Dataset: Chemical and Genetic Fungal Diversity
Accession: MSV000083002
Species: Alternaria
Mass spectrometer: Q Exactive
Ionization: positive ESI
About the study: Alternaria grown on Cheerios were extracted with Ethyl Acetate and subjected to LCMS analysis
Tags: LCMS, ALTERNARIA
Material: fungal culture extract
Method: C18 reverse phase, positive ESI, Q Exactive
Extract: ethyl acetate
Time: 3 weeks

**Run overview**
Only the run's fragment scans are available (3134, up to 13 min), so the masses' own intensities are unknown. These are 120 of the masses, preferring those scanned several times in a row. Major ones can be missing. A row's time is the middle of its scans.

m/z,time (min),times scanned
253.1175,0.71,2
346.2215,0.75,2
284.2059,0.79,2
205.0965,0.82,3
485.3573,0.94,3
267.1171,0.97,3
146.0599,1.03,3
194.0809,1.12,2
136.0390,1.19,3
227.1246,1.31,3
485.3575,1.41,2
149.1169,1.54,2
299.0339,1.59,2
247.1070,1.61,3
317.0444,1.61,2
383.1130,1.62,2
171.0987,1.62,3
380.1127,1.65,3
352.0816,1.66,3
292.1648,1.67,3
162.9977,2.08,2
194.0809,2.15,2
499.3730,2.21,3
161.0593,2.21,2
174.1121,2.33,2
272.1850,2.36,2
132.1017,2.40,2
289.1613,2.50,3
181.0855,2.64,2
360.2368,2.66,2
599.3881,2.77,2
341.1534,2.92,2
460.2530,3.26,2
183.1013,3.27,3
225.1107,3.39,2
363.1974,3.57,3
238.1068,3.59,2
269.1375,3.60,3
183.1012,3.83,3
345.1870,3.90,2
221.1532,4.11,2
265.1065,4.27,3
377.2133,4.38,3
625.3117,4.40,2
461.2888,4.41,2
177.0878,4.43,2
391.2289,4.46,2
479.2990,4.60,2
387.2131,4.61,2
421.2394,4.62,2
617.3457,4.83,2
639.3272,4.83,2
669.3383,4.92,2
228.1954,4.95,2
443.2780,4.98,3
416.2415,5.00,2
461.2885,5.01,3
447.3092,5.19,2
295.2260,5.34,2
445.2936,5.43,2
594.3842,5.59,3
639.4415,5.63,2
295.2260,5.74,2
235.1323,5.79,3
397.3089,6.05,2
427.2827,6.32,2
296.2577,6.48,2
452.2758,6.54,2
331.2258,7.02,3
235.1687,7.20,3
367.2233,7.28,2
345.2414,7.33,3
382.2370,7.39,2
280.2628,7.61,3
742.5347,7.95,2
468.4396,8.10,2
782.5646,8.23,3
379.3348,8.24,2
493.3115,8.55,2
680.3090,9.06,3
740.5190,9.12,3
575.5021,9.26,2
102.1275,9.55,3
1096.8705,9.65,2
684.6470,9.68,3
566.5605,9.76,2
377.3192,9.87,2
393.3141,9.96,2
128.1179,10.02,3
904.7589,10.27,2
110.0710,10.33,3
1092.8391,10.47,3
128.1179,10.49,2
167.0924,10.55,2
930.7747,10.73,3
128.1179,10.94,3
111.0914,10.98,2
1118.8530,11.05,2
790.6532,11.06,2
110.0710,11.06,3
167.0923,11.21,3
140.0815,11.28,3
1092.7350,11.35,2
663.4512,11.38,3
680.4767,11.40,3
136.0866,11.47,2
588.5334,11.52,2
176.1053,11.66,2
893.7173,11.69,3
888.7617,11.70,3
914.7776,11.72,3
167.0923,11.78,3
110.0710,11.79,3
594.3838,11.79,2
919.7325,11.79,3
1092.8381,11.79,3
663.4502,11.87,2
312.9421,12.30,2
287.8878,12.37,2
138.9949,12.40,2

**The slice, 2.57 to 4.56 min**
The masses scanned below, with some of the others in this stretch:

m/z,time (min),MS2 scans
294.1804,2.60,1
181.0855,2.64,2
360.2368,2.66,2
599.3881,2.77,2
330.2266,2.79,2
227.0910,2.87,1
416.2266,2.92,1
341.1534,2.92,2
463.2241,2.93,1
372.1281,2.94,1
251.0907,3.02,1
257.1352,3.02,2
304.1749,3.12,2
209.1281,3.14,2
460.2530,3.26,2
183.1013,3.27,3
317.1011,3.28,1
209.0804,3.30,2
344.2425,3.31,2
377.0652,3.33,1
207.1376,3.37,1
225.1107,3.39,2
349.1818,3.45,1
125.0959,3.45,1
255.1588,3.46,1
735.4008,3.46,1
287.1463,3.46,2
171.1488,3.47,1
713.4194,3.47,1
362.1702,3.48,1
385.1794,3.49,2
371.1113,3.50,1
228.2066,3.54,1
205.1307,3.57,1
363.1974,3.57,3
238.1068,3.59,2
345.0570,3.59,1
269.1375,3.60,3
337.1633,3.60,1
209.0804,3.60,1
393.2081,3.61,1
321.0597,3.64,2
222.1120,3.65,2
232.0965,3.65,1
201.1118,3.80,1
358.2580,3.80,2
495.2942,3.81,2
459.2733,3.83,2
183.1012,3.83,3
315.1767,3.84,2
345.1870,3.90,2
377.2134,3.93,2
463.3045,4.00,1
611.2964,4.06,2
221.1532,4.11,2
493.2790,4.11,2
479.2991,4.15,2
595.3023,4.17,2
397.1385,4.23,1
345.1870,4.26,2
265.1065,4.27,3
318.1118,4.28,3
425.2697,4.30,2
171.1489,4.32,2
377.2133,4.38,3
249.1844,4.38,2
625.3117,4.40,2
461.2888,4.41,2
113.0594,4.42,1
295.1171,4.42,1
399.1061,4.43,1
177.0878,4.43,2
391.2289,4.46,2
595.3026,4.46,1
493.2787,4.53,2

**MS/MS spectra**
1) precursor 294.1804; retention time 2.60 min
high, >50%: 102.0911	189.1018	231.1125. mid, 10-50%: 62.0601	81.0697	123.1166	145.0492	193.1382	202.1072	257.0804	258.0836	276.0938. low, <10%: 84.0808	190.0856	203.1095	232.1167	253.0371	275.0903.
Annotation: Likely formula C15H23N3O3 ([M+H]+, ion C15H24N3O3+).
Assigned peaks:
  62.0601 C2H8NO+
  81.0697 C6H9+
  84.0808 C5H10N+
  102.0911 C5H12NO+
  123.1166 C9H15+
  189.1018 C11H13N2O+
  190.0856 C11H12NO2+
  231.1125 C13H15N2O2+

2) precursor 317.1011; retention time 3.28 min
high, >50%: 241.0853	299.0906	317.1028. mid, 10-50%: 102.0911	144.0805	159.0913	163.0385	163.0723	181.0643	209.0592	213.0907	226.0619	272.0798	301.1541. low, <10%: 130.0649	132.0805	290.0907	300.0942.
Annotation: Likely formula C17H16O6 ([M+H]+, ion C17H17O6+).
Assigned peaks:
  163.0385 C9H7O3+
  181.0643 C13H9O+
  209.0592 C14H9O2+
  213.0907 C14H13O2+
  226.0619 C14H10O3+•
  241.0853 C15H13O3+
  299.0906 C17H15O5+
  317.1028 C17H17O6+ (precursor)

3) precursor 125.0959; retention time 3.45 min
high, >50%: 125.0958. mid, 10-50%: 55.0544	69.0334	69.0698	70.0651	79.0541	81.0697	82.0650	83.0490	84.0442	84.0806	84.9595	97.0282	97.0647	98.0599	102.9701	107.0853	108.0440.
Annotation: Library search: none. Formula: undetermined. Precursor loses H2O to 107.0853, C2H4 to 97.0647, C3H6 to 83.0490, C2H6O to 79.0541. By mass alone: 107.0853 C8H11+, 97.0647 C6H9O+, 84.0806 C5H10N+, 83.0490 C5H7O+, 82.0650 C5H8N+, 81.0697 C6H9+, 79.0541 C6H7+, 70.0651 C4H8N+, 69.0698 C5H9+, 69.0334 C4H5O+, 55.0544 C4H7+. Commonly read as 84.0806 (lysine or pipecolate immonium), 70.0651 (proline immonium), though other structures fit.

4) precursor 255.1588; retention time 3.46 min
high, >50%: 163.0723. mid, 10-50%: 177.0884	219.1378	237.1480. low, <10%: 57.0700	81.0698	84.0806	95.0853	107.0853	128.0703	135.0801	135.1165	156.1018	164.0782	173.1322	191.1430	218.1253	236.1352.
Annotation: Ion formula C14H23O4+; adduct and structure open. This scan alone may not settle the call. Much of the strong signal is not assigned to this ion.

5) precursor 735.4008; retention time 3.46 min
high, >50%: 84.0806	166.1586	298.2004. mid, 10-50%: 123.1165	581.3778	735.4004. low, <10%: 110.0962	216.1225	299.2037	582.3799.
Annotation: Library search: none. Formula: undetermined. By mass alone: 166.1586 C11H20N+, 123.1165 C9H15+, 110.0962 C7H12N+, 84.0806 C5H10N+. Commonly read as 84.0806 (lysine or pipecolate immonium), though other structures fit.

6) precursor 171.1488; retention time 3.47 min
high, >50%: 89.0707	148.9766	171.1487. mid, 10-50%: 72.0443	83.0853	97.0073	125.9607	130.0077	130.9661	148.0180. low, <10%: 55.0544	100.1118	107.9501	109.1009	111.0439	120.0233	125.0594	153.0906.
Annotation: Likely formula C9H18N2O ([M+H]+, ion C9H19N2O+).

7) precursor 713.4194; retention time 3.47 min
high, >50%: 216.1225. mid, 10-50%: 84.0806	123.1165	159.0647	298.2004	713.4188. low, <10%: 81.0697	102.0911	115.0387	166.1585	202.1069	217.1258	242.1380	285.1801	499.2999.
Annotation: Ion formula probably C36H61N2O12+.
Assigned peaks:
  81.0697 C6H9+
  84.0806 C5H10N+
  102.0911 C5H12NO+
  115.0387 C5H7O3+
  123.1165 C9H15+
  159.0647 C7H11O4+
  166.1585 C11H20N+
  202.1069 C9H16NO4+
  216.1225 C10H18NO4+
  242.1380 C12H20NO4+
  285.1801 C14H25N2O4+
  298.2004 C16H28NO4+
  499.2999 C25H43N2O8+
  713.4188 C36H61N2O12+ (precursor)

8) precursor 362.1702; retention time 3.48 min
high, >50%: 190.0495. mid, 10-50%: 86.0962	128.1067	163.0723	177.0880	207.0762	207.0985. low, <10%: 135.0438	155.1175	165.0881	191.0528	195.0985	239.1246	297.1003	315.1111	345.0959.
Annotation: Ion formula probably C18H24N3O5+.
Assigned peaks:
  86.0962 C5H12N+
  128.1067 C7H14NO+
  135.0438 C8H7O2+
  155.1175 C8H15N2O+
  190.0495 C10H8NO3+
  207.0762 C10H11N2O3+

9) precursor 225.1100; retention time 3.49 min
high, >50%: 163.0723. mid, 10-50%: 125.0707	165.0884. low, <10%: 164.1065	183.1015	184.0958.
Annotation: Ion formula probably C10H18NaO4+. Another ion of the same compound would help confirm this.
Assigned peaks:
  163.0723 C8H12NaO2+
  165.0884 C8H14NaO2+
  183.1015 C10H15O3+

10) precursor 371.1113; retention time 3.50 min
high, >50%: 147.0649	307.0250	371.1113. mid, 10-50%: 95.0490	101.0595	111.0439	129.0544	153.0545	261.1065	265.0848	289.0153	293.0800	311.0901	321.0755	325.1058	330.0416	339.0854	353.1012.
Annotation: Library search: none. Formula: undetermined. Precursor loses H2O to 353.1012, CH4O to 339.0854, CH2O2 to 325.1058, C2H4O2 to 311.0901. By mass alone: 153.0545 C8H9O3+, 147.0649 C6H11O4+, 129.0544 C6H9O3+, 111.0439 C6H7O2+, 101.0595 C5H9O2+, 95.0490 C6H7O+.

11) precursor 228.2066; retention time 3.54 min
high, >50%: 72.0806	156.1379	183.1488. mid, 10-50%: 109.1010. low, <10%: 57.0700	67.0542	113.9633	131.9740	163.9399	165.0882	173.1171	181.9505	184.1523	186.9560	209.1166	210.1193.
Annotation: Ion formula C12H26N3O+; adduct and structure open. This scan alone may not settle the call.
Assigned peaks:
  57.0700 C4H9+
  67.0542 C5H7+
  72.0806 C4H10N+
  109.1010 C8H13+
  156.1379 C9H18NO+
  183.1488 C10H19N2O+

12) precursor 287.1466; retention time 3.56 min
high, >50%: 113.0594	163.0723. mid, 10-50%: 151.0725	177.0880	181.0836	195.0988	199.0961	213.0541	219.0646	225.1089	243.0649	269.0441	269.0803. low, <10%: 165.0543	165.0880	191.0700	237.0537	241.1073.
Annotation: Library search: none. Formula: undetermined. By mass alone: 113.0594 C6H9O2+.

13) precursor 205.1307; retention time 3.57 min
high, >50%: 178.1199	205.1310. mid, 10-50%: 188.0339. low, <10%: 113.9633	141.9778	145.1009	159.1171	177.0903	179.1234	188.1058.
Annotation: Ion formula probably C10H18N2NaO+. This scan alone may not settle the call.
Assigned peaks:
  178.1199 C9H17NNaO+
  205.1310 C10H18N2NaO+ (precursor)

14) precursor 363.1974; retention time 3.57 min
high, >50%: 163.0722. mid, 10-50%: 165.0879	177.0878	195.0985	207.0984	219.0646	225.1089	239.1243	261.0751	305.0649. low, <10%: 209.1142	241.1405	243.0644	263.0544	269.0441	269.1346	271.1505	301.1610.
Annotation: Likely formula C13H26N6O6 ([M+H]+, ion C13H27N6O6+).
Chance of each structure for C13H26N6O6 [M+H]+:
  COCN(CO)c1nc(N(CO)COC)nc(N(COC)COC)n1: 25%
  COCN(COC)c1nc(N(CO)CO)nc(N(COC)COC)n1: 16%
  something else: 59%
Assigned peaks:
  163.0722 C6H7N6+
  165.0879 C6H9N6+
  177.0878 C7H9N6+
  195.0985 C7H11N6O+
  241.1405 C9H17N6O2+
  269.1346 C10H17N6O3+
  271.1505 C10H19N6O3+
  301.1610 C11H21N6O4+

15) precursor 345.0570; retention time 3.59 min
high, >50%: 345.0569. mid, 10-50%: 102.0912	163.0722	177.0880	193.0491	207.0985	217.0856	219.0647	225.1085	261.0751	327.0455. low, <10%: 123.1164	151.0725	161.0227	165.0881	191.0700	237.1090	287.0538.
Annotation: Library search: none. Formula: undetermined. Precursor loses H2O to 327.0455. By mass alone: 123.1164 C9H15+, 102.0912 C5H12NO+.

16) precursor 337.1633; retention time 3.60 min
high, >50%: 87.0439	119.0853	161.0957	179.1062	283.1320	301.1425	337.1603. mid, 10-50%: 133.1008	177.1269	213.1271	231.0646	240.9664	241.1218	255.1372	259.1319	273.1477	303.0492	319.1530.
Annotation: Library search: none. Candidate ion formulas, none certain: C18H25O6+, score 0.90. If right, neutral C18H24O6, [M+H]+. Assuming C18H25O6+: peaks explained: 319.1530 C18H23O5+, 301.1425 C18H21O4+, 283.1320 C18H19O3+, 273.1477 C17H21O3+, 259.1319 C16H19O3+, 255.1372 C17H19O2+, 241.1218 C16H17O2+, 213.1271 C15H17O+, 179.1062 C11H15O2+, 177.1269 C12H17O+, 161.0957 C11H13O+, 133.1008 C10H13+, 119.0853 C9H11+, 87.0439 C4H7O2+. Precursor loses H2O to 319.1530, 2 H2O to 301.1425, 3 H2O to 283.1320, CH2O2 + H2O to 273.1477.

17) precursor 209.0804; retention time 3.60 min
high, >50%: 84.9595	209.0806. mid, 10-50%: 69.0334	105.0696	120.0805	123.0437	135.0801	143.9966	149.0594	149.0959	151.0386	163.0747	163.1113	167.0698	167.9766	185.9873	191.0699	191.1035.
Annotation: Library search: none. Formula: undetermined. Precursor loses H2O to 191.0699, C2H2O to 167.0698, CH2O2 to 163.0747, C2H4O2 to 149.0594. By mass alone: 149.0959 C10H13O+, 135.0801 C9H11O+, 123.0437 C7H7O2+, 105.0696 C8H9+, 69.0334 C4H5O+.

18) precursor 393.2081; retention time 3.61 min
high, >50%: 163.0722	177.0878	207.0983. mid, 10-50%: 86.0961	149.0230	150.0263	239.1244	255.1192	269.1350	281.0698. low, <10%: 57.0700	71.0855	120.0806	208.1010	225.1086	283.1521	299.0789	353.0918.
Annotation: Tentatively COCOCN(CO)c1nc(N(CO)COC)nc(N(COC)COC)n1 or a related isomer (C14H28N6O7, [M+H]+).
Chance of each structure for C14H28N6O7 [M+H]+:
  COCOCN(CO)c1nc(N(CO)COC)nc(N(COC)COC)n1: 32%
  something else: 68%
Assigned peaks:
  57.0700 C4H9+
  71.0855 C5H11+
  86.0961 C5H12N+
  120.0806 C8H10N+
  149.0230 C8H5O3+
  163.0722 C6H7N6+
  177.0878 C7H9N6+
  207.0983 C8H11N6O+

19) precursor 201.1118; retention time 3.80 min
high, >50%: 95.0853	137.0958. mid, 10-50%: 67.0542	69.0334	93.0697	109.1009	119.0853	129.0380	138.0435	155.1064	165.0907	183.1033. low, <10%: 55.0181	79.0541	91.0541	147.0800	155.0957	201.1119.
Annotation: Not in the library, but it fragments like Azelaic acid (O=C(O)CCCCCCCC(=O)O) offset by +12.0000 = +C. Ion C10H17O4+, neutral C10H16O4. Treat the relationship as a lead only.
Assigned peaks:
  55.0181 C3H3O+
  67.0542 C5H7+
  69.0334 C4H5O+
  79.0541 C6H7+
  91.0541 C7H7+
  93.0697 C7H9+
  95.0853 C7H11+
  109.1009 C8H13+
  119.0853 C9H11+
  137.0958 C9H13O+
  147.0800 C10H11O+
  155.1064 C9H15O2+
  165.0907 C10H13O2+
  201.1119 C10H17O4+ (precursor)

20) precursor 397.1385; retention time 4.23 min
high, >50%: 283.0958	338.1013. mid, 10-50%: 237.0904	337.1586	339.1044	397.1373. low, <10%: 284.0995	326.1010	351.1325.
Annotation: Ion formula probably C21H21N2O6+.
Assigned peaks:
  237.0904 C16H13O2+
  283.0958 C17H15O4+
  326.1010 C18H16NO5+
  338.1013 C19H16NO5+
  351.1325 C20H19N2O4+
  397.1373 C21H21N2O6+ (precursor)

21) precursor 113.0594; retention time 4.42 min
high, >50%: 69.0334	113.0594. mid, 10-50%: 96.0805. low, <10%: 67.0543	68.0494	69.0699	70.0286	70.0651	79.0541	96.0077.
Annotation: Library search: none. Formula: undetermined. By mass alone: 79.0541 C6H7+, 70.0286 C3H4NO+, 69.0699 C5H9+, 69.0334 C4H5O+, 68.0494 C4H6N+.

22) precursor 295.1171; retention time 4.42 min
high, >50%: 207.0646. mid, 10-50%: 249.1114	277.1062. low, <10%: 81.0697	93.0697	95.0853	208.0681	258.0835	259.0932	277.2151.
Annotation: Tentatively COc1c(C)c2c(c(O)c1CCC(C)C(=O)O)C(=O)OC2 or a related isomer (C15H18O6, [M+H]+).
Chance of each structure for C15H18O6 [M+H]+:
  COc1c(C)c2c(c(O)c1CCC(C)C(=O)O)C(=O)OC2: 22%
  something else: 78%
Assigned peaks:
  81.0697 C6H9+
  93.0697 C7H9+
  95.0853 C7H11+
  207.0646 C11H11O4+
  249.1114 C14H17O4+
  277.1062 C15H17O5+

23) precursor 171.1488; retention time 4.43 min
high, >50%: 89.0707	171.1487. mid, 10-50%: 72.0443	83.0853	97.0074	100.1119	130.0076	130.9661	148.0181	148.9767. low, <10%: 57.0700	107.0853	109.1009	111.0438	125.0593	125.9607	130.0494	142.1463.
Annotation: Tentatively 3-Cyclohexyl-1,1-dimethylurea, CN(C)C(=O)NC1CCCCC1 or a related isomer (C9H18N2O, [M+H]+).
Chance of each structure for C9H18N2O [M+H]+:
  3-Cyclohexyl-1,1-dimethylurea, CN(C)C(=O)NC1CCCCC1: 47%
  something else: 53%
Assigned peaks:
  57.0700 C4H9+
  72.0443 C3H6NO+
  83.0853 C6H11+
  89.0707 C3H9N2O+
  100.1119 C6H14N+
  107.0853 C8H11+
  109.1009 C8H13+
  171.1487 C9H19N2O+ (precursor)

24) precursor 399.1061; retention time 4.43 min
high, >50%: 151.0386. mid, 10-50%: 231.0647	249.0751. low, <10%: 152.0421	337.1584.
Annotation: Tentatively Mitorubrinol, Cc1cc(O)cc(O)c1C(=O)OC1(C)C(=O)C=C2C=C(C=CCO)OC=C2C1=O or a related isomer (C21H18O8, [M+H]+).
Chance of each structure:
  Mitorubrinol, Cc1cc(O)cc(O)c1C(=O)OC1(C)C(=O)C=C2C=C(C=CCO)OC=C2C1=O as [M+H]+: 40%
  Montagnuphilone A, Cc1cc(O)cc(O)c1C(=O)OC1CC2=C(COC(C=CC(=O)O)=C2)C(=O)C1(C)O as [M+H-H2O]+: 4%
  something else: 56%
Assigned peaks:
  151.0386 C8H7O3+
  231.0647 C13H11O4+
  249.0751 C13H13O5+

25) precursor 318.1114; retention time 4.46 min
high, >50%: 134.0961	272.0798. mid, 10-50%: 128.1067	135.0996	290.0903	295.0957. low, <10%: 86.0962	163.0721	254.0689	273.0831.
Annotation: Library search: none. Formula: undetermined. By mass alone: 134.0961 C9H12N+, 128.1067 C7H14NO+, 86.0962 C5H12N+.

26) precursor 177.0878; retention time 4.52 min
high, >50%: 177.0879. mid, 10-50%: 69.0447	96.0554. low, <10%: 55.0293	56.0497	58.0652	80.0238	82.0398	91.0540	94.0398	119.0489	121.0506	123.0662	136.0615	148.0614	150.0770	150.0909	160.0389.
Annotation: Likely formula C7H8N6 ([M+H]+, ion C7H9N6+).
Assigned peaks:
  55.0293 C2H3N2+
  56.0497 C3H6N+
  69.0447 C3H5N2+
  80.0238 C3H2N3+
  82.0398 C3H4N3+
  94.0398 C4H4N3+
  96.0554 C4H6N3+
  121.0506 C5H5N4+
  123.0662 C5H7N4+
  136.0615 C5H6N5+
  148.0614 C6H6N5+
  150.0770 C6H8N5+
  177.0879 C7H9N6+ (precursor)

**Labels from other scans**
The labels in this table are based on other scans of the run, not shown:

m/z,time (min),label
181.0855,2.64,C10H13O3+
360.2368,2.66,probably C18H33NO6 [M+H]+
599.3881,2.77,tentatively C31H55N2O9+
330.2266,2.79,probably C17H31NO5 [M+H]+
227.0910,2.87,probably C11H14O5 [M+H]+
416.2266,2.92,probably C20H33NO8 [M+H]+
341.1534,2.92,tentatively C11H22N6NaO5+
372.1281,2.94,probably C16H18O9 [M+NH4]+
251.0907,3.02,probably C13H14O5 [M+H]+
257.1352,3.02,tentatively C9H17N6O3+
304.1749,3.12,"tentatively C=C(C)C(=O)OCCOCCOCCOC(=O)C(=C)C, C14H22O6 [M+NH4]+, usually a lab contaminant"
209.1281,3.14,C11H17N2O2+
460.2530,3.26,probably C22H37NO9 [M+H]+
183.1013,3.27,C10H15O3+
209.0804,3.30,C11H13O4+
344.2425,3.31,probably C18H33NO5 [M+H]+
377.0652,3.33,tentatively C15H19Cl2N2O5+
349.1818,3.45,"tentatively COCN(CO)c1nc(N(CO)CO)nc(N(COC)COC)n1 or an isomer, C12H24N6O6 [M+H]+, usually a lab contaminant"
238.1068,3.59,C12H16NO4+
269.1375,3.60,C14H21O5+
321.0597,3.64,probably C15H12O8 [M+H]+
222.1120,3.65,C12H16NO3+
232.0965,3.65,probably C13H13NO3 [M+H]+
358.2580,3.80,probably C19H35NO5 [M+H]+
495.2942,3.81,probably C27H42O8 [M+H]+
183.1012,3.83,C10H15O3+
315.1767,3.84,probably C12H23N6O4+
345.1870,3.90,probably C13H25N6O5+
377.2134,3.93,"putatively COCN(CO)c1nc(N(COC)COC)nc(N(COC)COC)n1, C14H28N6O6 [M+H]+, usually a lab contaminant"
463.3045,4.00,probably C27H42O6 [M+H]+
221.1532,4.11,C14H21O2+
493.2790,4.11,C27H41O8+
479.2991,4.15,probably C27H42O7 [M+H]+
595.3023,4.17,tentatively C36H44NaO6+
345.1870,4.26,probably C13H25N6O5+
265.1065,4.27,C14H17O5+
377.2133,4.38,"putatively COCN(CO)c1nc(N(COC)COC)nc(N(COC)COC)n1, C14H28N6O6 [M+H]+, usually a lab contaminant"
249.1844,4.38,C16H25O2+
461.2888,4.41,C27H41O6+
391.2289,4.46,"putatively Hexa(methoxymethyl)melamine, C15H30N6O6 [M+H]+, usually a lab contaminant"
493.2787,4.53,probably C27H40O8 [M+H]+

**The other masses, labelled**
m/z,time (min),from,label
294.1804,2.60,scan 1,probably C15H23N3O3 [M+H]+
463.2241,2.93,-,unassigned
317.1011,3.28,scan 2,probably C17H16O6 [M+H]+
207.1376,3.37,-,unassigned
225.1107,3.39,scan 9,tentatively C10H18NaO4+
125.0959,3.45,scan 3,unassigned
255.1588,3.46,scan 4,probably C14H23O4+ (the spectrum may be mixed)
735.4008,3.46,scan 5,unassigned
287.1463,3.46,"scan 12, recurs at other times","unassigned (perhaps background, or a peak's tail)"
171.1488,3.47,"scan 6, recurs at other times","probably C9H18N2O [M+H]+ (perhaps background, or a peak's tail)"
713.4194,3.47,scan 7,tentatively C36H61N2O12+
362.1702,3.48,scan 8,tentatively C18H24N3O5+
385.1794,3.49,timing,probably [M+Na]+ of the molecule that gives 363.1974 (C13H26N6O6)
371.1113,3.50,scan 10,unassigned
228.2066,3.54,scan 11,probably C12H26N3O+
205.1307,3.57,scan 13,tentatively C10H18N2NaO+
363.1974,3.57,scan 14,probably C13H26N6O6 [M+H]+
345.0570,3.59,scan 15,unassigned
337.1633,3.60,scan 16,unassigned
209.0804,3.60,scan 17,unassigned
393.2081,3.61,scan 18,"tentatively COCOCN(CO)c1nc(N(CO)COC)nc(N(COC)COC)n1 or an isomer, C14H28N6O7 [M+H]+, usually a lab contaminant"
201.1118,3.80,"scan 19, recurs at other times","C10H17O4+ (perhaps background, or a peak's tail)"
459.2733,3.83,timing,probably [M+H-2H2O]+ of the molecule that gives 495.2942 (C27H42O8)
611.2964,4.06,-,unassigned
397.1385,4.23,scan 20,tentatively C21H21N2O6+
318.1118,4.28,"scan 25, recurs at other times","unassigned (perhaps background, or a peak's tail)"
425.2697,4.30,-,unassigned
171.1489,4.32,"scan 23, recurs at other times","tentatively 3-Cyclohexyl-1,1-dimethylurea or an isomer, C9H18N2O [M+H]+ (perhaps background, or a peak's tail)"
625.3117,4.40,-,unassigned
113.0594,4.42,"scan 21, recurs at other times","unassigned (perhaps background, or a peak's tail)"
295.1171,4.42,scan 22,"tentatively COc1c(C)c2c(c(O)c1CCC(C)C(=O)O)C(=O)OC2 or an isomer, C15H18O6 [M+H]+"
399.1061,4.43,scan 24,"tentatively Mitorubrinol or an isomer, C21H18O8 [M+H]+"
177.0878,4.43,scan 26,probably C7H8N6 [M+H]+
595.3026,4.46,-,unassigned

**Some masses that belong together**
- At 3.57 min, 2 masses probably come from one molecule, C13H26N6O6: 363.1974 [M+H]+ and 385.1794 [M+Na]+.
- At 3.81 min, 2 masses probably come from one molecule, C27H42O8: 495.2942 [M+H]+ and 459.2733 [M+H-2H2O]+.